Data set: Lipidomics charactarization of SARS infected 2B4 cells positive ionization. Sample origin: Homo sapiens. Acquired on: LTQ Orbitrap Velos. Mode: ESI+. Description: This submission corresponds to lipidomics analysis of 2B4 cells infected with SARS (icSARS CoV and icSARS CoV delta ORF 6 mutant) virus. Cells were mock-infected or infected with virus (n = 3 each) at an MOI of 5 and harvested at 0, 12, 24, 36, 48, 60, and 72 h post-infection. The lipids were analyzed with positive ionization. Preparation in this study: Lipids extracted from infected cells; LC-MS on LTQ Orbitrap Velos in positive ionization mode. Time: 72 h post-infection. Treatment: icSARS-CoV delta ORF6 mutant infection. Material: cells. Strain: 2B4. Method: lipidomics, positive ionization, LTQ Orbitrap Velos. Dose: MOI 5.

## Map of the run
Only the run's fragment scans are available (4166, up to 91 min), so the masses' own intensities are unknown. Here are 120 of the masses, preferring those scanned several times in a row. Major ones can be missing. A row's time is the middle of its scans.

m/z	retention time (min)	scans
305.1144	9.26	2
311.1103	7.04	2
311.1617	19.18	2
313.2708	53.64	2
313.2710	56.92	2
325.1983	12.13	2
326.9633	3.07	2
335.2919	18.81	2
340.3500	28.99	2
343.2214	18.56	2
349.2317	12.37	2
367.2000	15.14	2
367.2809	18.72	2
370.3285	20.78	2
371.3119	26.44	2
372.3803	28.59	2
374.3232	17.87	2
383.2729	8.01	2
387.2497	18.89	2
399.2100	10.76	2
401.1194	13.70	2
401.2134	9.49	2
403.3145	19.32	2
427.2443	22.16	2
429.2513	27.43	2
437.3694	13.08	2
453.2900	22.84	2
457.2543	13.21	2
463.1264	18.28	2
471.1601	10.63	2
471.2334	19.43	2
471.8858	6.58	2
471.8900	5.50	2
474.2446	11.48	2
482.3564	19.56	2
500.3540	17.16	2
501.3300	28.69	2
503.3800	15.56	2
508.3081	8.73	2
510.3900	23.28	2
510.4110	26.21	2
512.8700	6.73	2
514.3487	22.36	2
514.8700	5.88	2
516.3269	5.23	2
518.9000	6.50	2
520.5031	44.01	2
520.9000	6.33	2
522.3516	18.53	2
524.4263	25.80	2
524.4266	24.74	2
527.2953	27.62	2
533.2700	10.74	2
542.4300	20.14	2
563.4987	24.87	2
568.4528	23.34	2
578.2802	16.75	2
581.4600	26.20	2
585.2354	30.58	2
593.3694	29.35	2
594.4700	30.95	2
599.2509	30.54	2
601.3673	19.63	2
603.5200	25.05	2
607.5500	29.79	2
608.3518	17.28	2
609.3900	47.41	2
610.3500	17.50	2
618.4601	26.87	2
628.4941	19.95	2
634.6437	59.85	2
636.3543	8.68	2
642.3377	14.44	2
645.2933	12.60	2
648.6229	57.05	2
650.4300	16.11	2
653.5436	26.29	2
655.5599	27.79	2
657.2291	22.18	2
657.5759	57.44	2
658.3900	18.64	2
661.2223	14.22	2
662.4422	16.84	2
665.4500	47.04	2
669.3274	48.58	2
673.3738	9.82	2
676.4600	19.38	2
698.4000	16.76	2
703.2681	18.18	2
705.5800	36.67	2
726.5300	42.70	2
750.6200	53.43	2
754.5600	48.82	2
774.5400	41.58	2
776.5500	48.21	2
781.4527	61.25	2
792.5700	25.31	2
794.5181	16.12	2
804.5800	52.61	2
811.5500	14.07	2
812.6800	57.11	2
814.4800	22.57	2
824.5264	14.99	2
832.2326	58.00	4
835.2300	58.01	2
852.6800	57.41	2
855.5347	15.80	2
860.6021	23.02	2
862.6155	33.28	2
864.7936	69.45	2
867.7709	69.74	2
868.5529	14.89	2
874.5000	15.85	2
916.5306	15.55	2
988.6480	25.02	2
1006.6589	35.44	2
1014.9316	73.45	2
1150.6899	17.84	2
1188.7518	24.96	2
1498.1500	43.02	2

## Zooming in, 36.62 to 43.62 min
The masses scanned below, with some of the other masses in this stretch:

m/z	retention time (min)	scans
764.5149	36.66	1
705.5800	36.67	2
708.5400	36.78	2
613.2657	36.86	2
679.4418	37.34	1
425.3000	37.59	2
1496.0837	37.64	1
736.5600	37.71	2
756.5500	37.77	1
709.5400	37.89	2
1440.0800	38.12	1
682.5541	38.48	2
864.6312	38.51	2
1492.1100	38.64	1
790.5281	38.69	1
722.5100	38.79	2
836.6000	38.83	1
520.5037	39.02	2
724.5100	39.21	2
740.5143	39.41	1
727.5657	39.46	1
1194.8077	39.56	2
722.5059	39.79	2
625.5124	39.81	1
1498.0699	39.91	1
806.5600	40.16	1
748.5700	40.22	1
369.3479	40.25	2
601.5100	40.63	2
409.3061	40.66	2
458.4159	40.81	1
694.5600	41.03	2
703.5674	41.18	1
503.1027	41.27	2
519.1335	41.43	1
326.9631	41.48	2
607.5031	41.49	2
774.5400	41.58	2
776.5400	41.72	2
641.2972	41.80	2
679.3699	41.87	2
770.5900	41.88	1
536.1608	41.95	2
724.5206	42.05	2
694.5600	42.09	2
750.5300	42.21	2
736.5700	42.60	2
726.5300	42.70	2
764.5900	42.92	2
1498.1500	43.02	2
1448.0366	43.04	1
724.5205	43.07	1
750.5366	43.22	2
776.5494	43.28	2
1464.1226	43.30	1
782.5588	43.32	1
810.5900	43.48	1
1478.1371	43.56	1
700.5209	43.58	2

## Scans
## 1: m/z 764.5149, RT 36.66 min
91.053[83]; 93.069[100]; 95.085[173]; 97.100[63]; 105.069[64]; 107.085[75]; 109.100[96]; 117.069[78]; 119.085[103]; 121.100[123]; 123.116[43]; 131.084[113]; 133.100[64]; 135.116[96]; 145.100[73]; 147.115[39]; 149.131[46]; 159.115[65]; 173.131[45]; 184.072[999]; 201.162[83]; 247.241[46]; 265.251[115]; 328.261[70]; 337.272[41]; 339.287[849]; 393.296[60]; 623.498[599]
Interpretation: The ion is C43H75NO8P+. Confidence 1.00. Likely class: Glycerophospholipids.
Peaks:
91.053 = C7H7+
93.069 = C7H9+
95.085 = C7H11+
97.100 = C7H13+
105.069 = C8H9+
107.085 = C8H11+
109.100 = C8H13+
117.069 = C9H9+
119.085 = C9H11+
121.100 = C9H13+
123.116 = C9H15+
131.084 = C10H11+
133.100 = C10H13+
135.116 = C10H15+
145.100 = C11H13+
149.131 = C11H17+
159.115 = C12H15+
173.131 = C13H17+
184.072 = C5H15NO4P+
201.162 = C15H21+
247.241 = C18H31+
265.251 = C18H33O+
328.261 = C22H34NO+
337.272 = C21H37O3+
339.287 = C21H39O3+
393.296 = C24H41O4+
623.498 = C41H67O4+ loss of C2H8NO4P

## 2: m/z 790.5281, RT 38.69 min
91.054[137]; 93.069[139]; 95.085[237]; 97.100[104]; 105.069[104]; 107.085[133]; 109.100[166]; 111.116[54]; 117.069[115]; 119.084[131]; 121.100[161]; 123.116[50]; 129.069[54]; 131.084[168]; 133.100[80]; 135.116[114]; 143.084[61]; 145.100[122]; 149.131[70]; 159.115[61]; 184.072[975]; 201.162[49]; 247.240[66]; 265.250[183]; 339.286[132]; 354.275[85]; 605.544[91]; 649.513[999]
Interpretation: The ion is C45H77NO8P+. Confidence 1.00. Likely class: Glycerophospholipids.
Peaks:
91.054 = C7H7+
93.069 = C7H9+
95.085 = C7H11+
97.100 = C7H13+
105.069 = C8H9+
107.085 = C8H11+
109.100 = C8H13+
111.116 = C8H15+
117.069 = C9H9+
119.084 = C9H11+
121.100 = C9H13+
123.116 = C9H15+
129.069 = C10H9+
131.084 = C10H11+
133.100 = C10H13+
135.116 = C10H15+
143.084 = C11H11+
145.100 = C11H13+
149.131 = C11H17+
159.115 = C12H15+
184.072 = C5H15NO4P+
201.162 = C15H21+
247.240 = C18H31+
265.250 = C18H33O+
339.286 = C21H39O3+
354.275 = C17H41NO4P+
605.544 = C39H73O4+ loss of C6H4NO4P
649.513 = C43H69O4+ loss of C2H8NO4P

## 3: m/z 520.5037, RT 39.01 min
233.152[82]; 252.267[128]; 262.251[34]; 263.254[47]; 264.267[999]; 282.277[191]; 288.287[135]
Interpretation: Level 3: Cer 18:1;O2/16:0 | C34H67NO3 | [M+H-H2O]+. Double-bond positions are not determined.
Peaks:
252.267 = C17H34N+
264.267 = C18H34N+
282.277 = C18H36NO+
288.287 = C17H38NO2+

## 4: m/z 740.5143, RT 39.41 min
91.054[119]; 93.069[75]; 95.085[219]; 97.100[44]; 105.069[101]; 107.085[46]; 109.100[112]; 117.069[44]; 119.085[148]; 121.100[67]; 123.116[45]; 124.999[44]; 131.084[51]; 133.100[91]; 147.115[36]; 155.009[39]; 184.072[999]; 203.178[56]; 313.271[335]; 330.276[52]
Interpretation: The ion is C41H75NO8P+. Confidence 1.00. Likely class: Glycerophospholipids.
Peaks:
91.054 = C7H7+
93.069 = C7H9+
95.085 = C7H11+
97.100 = C7H13+
105.069 = C8H9+
107.085 = C8H11+
109.100 = C8H13+
117.069 = C9H9+
119.085 = C9H11+
121.100 = C9H13+
123.116 = C9H15+
124.999 = C2H6O4P+
131.084 = C10H11+
133.100 = C10H13+
184.072 = C5H15NO4P+
203.178 = C15H23+
313.271 = C19H37O3+
330.276 = C22H36NO+

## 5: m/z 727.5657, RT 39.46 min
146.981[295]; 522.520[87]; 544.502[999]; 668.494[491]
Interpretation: Likely formula C39H81N2O6P ([M+Na]+, ion C39H81N2NaO6P+). Confidence 0.94. Likely class: Sphingolipids.
Peaks:
146.981 = C2H5NaO4P+
522.520 = C34H68NO2+
544.502 = C34H67NNaO2+ loss of C5H14NO4P
668.494 = C36H72NNaO6P+ loss of C3H9N

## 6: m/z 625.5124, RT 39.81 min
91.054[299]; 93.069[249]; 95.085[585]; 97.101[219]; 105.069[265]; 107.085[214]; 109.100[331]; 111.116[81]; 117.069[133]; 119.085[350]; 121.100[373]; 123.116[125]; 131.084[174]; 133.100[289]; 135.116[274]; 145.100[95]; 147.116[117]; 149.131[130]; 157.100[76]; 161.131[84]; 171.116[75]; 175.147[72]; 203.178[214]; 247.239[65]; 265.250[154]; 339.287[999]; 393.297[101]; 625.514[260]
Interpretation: Likely formula C41H70O5 ([M+H-H2O]+, ion C41H69O4+). Confidence 0.98. Likely class: Glycerolipids.
Peaks:
91.054 = C7H7+
93.069 = C7H9+
95.085 = C7H11+
97.101 = C7H13+
105.069 = C8H9+
107.085 = C8H11+
109.100 = C8H13+
111.116 = C8H15+
117.069 = C9H9+
119.085 = C9H11+
121.100 = C9H13+
123.116 = C9H15+
131.084 = C10H11+
133.100 = C10H13+
135.116 = C10H15+
145.100 = C11H13+
147.116 = C11H15+
149.131 = C11H17+
157.100 = C12H13+
161.131 = C12H17+
171.116 = C13H15+
175.147 = C13H19+
203.178 = C15H23+
247.239 = C18H31+
265.250 = C18H33O+
339.287 = C21H39O3+
393.297 = C24H41O4+
625.514 = C41H69O4+ (precursor)

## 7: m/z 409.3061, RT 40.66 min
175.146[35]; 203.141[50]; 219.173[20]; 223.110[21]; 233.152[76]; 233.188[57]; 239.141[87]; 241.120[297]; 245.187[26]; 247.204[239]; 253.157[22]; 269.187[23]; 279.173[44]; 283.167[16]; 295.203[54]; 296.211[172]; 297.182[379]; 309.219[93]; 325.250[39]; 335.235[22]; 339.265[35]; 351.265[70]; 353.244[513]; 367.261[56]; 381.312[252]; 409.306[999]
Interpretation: Likely formula C28H40O2 ([M+H]+, ion C28H41O2+). Confidence 0.78.
Structure candidates for C28H40O2 [M+H]+, most likely first:
32% CC(C)(C)C1=CC(=C2C=C(C(C)(C)C)C(=O)C(C(C)(C)C)=C2)C=C(C(C)(C)C)C1=O
7% CCCCC1=CC(=C2C=C(CCCC)C(=O)C(CCCC)=C2)C=C(CCCC)C1=O
6% CCC(C)C1=CC(=C2C=C(C(C)CC)C(=O)C(C(C)CC)=C2)C=C(C(C)CC)C1=O
3% CC(C)(C)C1=CC(=C2C=C(C(C)(C)C)C(=O)C(C(C)(C)C)=C2)C(=O)C(C(C)(C)C)=C1
52% not listed
Peaks:
175.146 = C13H19+
203.141 = C14H19O+
223.110 = C16H15O+ loss of C12H26O
233.152 = C15H21O2+ loss of C13H20
233.188 = C16H25O+ loss of C12H16O
239.141 = C17H19O+ loss of C11H22O
241.120 = C16H17O2+ loss of C12H24
245.187 = C17H25O+ loss of C11H16O
247.204 = C17H27O+ loss of C11H14O
253.157 = C18H21O+ loss of C10H20O
269.187 = C19H25O+ loss of C9H16O
279.173 = C20H23O+ loss of C8H18O
295.203 = C21H27O+ loss of C7H14O
296.211 = C21H28O+•
297.182 = C20H25O2+ loss of C8H16
309.219 = C22H29O+ loss of C6H12O
325.250 = C23H33O+ loss of C5H8O
335.235 = C24H31O+ loss of C4H10O
339.265 = C24H35O+ loss of C4H6O
351.265 = C25H35O+ loss of C3H6O
353.244 = C24H33O2+ loss of C4H8
367.261 = C25H35O2+ loss of C3H6
381.312 = C27H41O+ loss of CO
409.306 = C28H41O2+ (precursor)

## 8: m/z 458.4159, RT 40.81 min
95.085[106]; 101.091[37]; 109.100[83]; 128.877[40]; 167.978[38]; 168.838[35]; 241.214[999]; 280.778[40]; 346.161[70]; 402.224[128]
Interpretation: The ion is C27H56NO4+. Confidence 0.95. Likely class: Fatty Acyls.
Structure candidates for C27H52O4 [M+NH4]+, most likely first:
43% 2-dodecanoyloxypropyl dodecanoate, CCCCCCCCCCCC(=O)OCC(C)OC(=O)CCCCCCCCCCC
12% 15-dodecanoyloxypentadecanoic acid, CCCCCCCCCCCC(=O)OCCCCCCCCCCCCCCC(=O)O
8% 3-dodecanoyloxypropyl dodecanoate, CCCCCCCCCCCC(=O)OCCCOC(=O)CCCCCCCCCCC
37% not listed
Peaks:
95.085 = C7H11+
109.100 = C8H13+
241.214 = C15H29O2+

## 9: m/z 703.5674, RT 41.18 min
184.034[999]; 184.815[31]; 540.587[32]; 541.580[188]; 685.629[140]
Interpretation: Tentative composition C39H80N2O6P+. A better scan would help confirm this. Some main peaks are unassigned, so the spectrum may be mixed.

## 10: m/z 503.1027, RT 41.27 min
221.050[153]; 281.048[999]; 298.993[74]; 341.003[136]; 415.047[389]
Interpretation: Reads as siloxane background ion. Confidence 0.95.

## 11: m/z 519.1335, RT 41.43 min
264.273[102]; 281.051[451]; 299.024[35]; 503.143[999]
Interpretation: Reads as siloxane background ion. Confidence 0.95.

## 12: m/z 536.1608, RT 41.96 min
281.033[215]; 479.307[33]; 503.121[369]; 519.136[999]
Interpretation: Reads as siloxane background ion. A better scan would help confirm this. Confidence 0.93.

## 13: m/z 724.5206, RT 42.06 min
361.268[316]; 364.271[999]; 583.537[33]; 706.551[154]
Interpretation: Tentative composition C41H75NO7P+. Confidence 0.84. Likely class: Glycerophospholipids.

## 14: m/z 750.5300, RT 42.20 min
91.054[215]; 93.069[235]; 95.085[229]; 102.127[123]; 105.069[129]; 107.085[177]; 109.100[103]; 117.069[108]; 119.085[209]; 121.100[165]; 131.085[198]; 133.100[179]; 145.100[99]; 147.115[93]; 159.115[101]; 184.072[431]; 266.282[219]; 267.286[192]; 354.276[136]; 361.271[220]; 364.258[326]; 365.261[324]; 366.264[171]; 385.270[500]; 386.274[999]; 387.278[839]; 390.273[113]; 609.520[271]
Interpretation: Fragments with one fitting formula: 159.115 C12H15+, 147.115 C11H15+, 145.100 C11H13+, 133.100 C10H13+, 131.085 C10H11+, 121.100 C9H13+, 119.085 C9H11+, 117.069 C9H9+, 109.100 C8H13+, 107.085 C8H11+, 105.069 C8H9+, 102.127 C6H16N+, 95.085 C7H11+, 93.069 C7H9+, 91.054 C7H7+. Commonly read as 91.054 (benzyl or tropylium), though other structures fit.

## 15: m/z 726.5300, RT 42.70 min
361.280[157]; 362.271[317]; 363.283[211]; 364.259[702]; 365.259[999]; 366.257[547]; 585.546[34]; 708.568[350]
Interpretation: Tentative composition C41H75NO7P+. The selected precursor is its M+2 isotope peak.

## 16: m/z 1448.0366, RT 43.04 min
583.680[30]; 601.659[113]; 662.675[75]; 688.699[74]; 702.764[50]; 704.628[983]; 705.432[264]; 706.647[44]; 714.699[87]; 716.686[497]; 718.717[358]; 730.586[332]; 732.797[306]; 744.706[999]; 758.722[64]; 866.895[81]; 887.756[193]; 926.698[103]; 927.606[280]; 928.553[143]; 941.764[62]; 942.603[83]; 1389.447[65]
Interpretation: Tentative composition C82H149N2O14P2+. This ion alone may not settle the call. Some main peaks are unassigned, so the spectrum may be mixed.

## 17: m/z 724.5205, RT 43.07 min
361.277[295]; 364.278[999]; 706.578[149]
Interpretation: Tentative composition C41H75NO7P+. A better scan would help confirm this.

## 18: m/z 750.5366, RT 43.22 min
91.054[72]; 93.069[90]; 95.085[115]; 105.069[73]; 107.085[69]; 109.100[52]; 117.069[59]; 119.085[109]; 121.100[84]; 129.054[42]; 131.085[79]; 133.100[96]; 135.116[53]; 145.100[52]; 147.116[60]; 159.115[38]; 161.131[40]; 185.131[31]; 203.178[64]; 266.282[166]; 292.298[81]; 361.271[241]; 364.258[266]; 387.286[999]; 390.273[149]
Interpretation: The ion is C43H77NO7P+. Confidence 1.00. Likely class: Glycerophospholipids.
Peaks:
91.054 = C7H7+
93.069 = C7H9+
95.085 = C7H11+
105.069 = C8H9+
107.085 = C8H11+
109.100 = C8H13+
117.069 = C9H9+
119.085 = C9H11+
121.100 = C9H13+
129.054 = C6H9O3+
131.085 = C10H11+
133.100 = C10H13+
135.116 = C10H15+
145.100 = C11H13+
147.116 = C11H15+
161.131 = C12H17+
203.178 = C15H23+
266.282 = C18H36N+
292.298 = C20H38N+
361.271 = C23H37O3+
364.258 = C18H39NO4P+
387.286 = C25H39O3+
390.273 = C20H41NO4P+

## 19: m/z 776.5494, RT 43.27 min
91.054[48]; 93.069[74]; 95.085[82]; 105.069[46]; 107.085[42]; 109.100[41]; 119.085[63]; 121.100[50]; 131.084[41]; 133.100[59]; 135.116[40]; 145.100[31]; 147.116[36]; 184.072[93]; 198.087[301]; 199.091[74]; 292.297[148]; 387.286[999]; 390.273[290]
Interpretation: The ion is C45H79NO7P+. Confidence 1.00. Likely class: Glycerophospholipids.
Peaks:
91.054 = C7H7+
93.069 = C7H9+
95.085 = C7H11+
105.069 = C8H9+
107.085 = C8H11+
109.100 = C8H13+
119.085 = C9H11+
121.100 = C9H13+
131.084 = C10H11+
133.100 = C10H13+
135.116 = C10H15+
184.072 = C5H15NO4P+
198.087 = C6H17NO4P+
292.297 = C20H38N+
387.286 = C25H39O3+
390.273 = C20H41NO4P+

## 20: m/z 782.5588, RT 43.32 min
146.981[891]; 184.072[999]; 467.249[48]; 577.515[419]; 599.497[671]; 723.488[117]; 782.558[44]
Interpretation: The ion is C42H82NNaO8P+. Confidence 0.97. Likely class: Glycerophospholipids.
Peaks:
146.981 = C2H5NaO4P+
467.249 = C23H41NaO6P+
577.515 = C37H69O4+
723.488 = C39H73NaO8P+ loss of C3H9N
782.558 = C42H82NNaO8P+ (precursor)

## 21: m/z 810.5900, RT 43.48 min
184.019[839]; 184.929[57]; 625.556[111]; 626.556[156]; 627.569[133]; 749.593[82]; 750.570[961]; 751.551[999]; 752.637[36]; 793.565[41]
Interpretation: Tentative composition C46H85NO8P+. A better scan would help confirm this. Some main peaks are unassigned, so the spectrum may be mixed.

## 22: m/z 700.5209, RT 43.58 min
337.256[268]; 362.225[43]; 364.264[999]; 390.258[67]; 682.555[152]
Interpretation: The ion is C39H75NO7P+. A better scan would help confirm this.

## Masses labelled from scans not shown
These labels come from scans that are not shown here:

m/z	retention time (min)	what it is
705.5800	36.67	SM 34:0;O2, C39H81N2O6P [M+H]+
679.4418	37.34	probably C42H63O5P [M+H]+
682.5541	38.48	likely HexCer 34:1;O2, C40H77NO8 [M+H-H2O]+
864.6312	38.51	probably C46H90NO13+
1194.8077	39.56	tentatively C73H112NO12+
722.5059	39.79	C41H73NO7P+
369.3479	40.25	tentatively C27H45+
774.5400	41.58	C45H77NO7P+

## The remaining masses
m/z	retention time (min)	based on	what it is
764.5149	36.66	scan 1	C43H75NO8P+
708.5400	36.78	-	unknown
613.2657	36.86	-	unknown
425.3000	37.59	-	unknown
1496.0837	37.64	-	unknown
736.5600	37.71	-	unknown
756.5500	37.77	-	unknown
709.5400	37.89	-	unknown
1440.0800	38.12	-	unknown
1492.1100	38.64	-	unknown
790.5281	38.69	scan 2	C45H77NO8P+
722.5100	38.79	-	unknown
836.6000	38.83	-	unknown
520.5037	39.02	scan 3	Cer 18:1;O2/16:0, C34H67NO3 [M+H-H2O]+
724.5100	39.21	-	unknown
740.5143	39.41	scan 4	C41H75NO8P+
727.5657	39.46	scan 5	probably C39H81N2O6P [M+Na]+
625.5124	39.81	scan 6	probably C41H70O5 [M+H-H2O]+
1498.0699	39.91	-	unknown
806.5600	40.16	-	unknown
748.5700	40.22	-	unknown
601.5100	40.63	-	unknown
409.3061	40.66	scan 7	probably C28H40O2 [M+H]+
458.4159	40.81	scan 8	C27H56NO4+
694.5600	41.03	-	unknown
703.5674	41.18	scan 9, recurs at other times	tentatively C39H80N2O6P+ (the spectrum may be mixed) (perhaps background, or a peak's tail)
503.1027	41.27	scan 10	probably a siloxane background ion
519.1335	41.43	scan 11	probably a siloxane background ion
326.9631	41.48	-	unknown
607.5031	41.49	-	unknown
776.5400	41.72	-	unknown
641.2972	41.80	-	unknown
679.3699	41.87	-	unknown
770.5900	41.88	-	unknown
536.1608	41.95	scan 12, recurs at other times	probably a siloxane background ion (perhaps background, or a peak's tail)
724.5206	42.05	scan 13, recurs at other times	tentatively C41H75NO7P+ (perhaps background, or a peak's tail)
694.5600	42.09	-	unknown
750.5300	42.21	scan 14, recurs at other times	unknown (perhaps background, or a peak's tail)
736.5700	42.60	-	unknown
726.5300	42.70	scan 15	perhaps an isotope peak of C41H75NO7P+
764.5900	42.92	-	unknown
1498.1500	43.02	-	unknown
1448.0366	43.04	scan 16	tentatively C82H149N2O14P2+ (the spectrum may be mixed)
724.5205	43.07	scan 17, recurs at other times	tentatively C41H75NO7P+ (perhaps background, or a peak's tail)
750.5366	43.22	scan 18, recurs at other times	C43H77NO7P+ (perhaps background, or a peak's tail)
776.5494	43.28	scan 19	C45H79NO7P+
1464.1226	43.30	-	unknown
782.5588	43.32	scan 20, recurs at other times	C42H82NNaO8P+ (perhaps background, or a peak's tail)
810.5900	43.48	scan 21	tentatively C46H85NO8P+ (the spectrum may be mixed)
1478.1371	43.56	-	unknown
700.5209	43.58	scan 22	probably C39H75NO7P+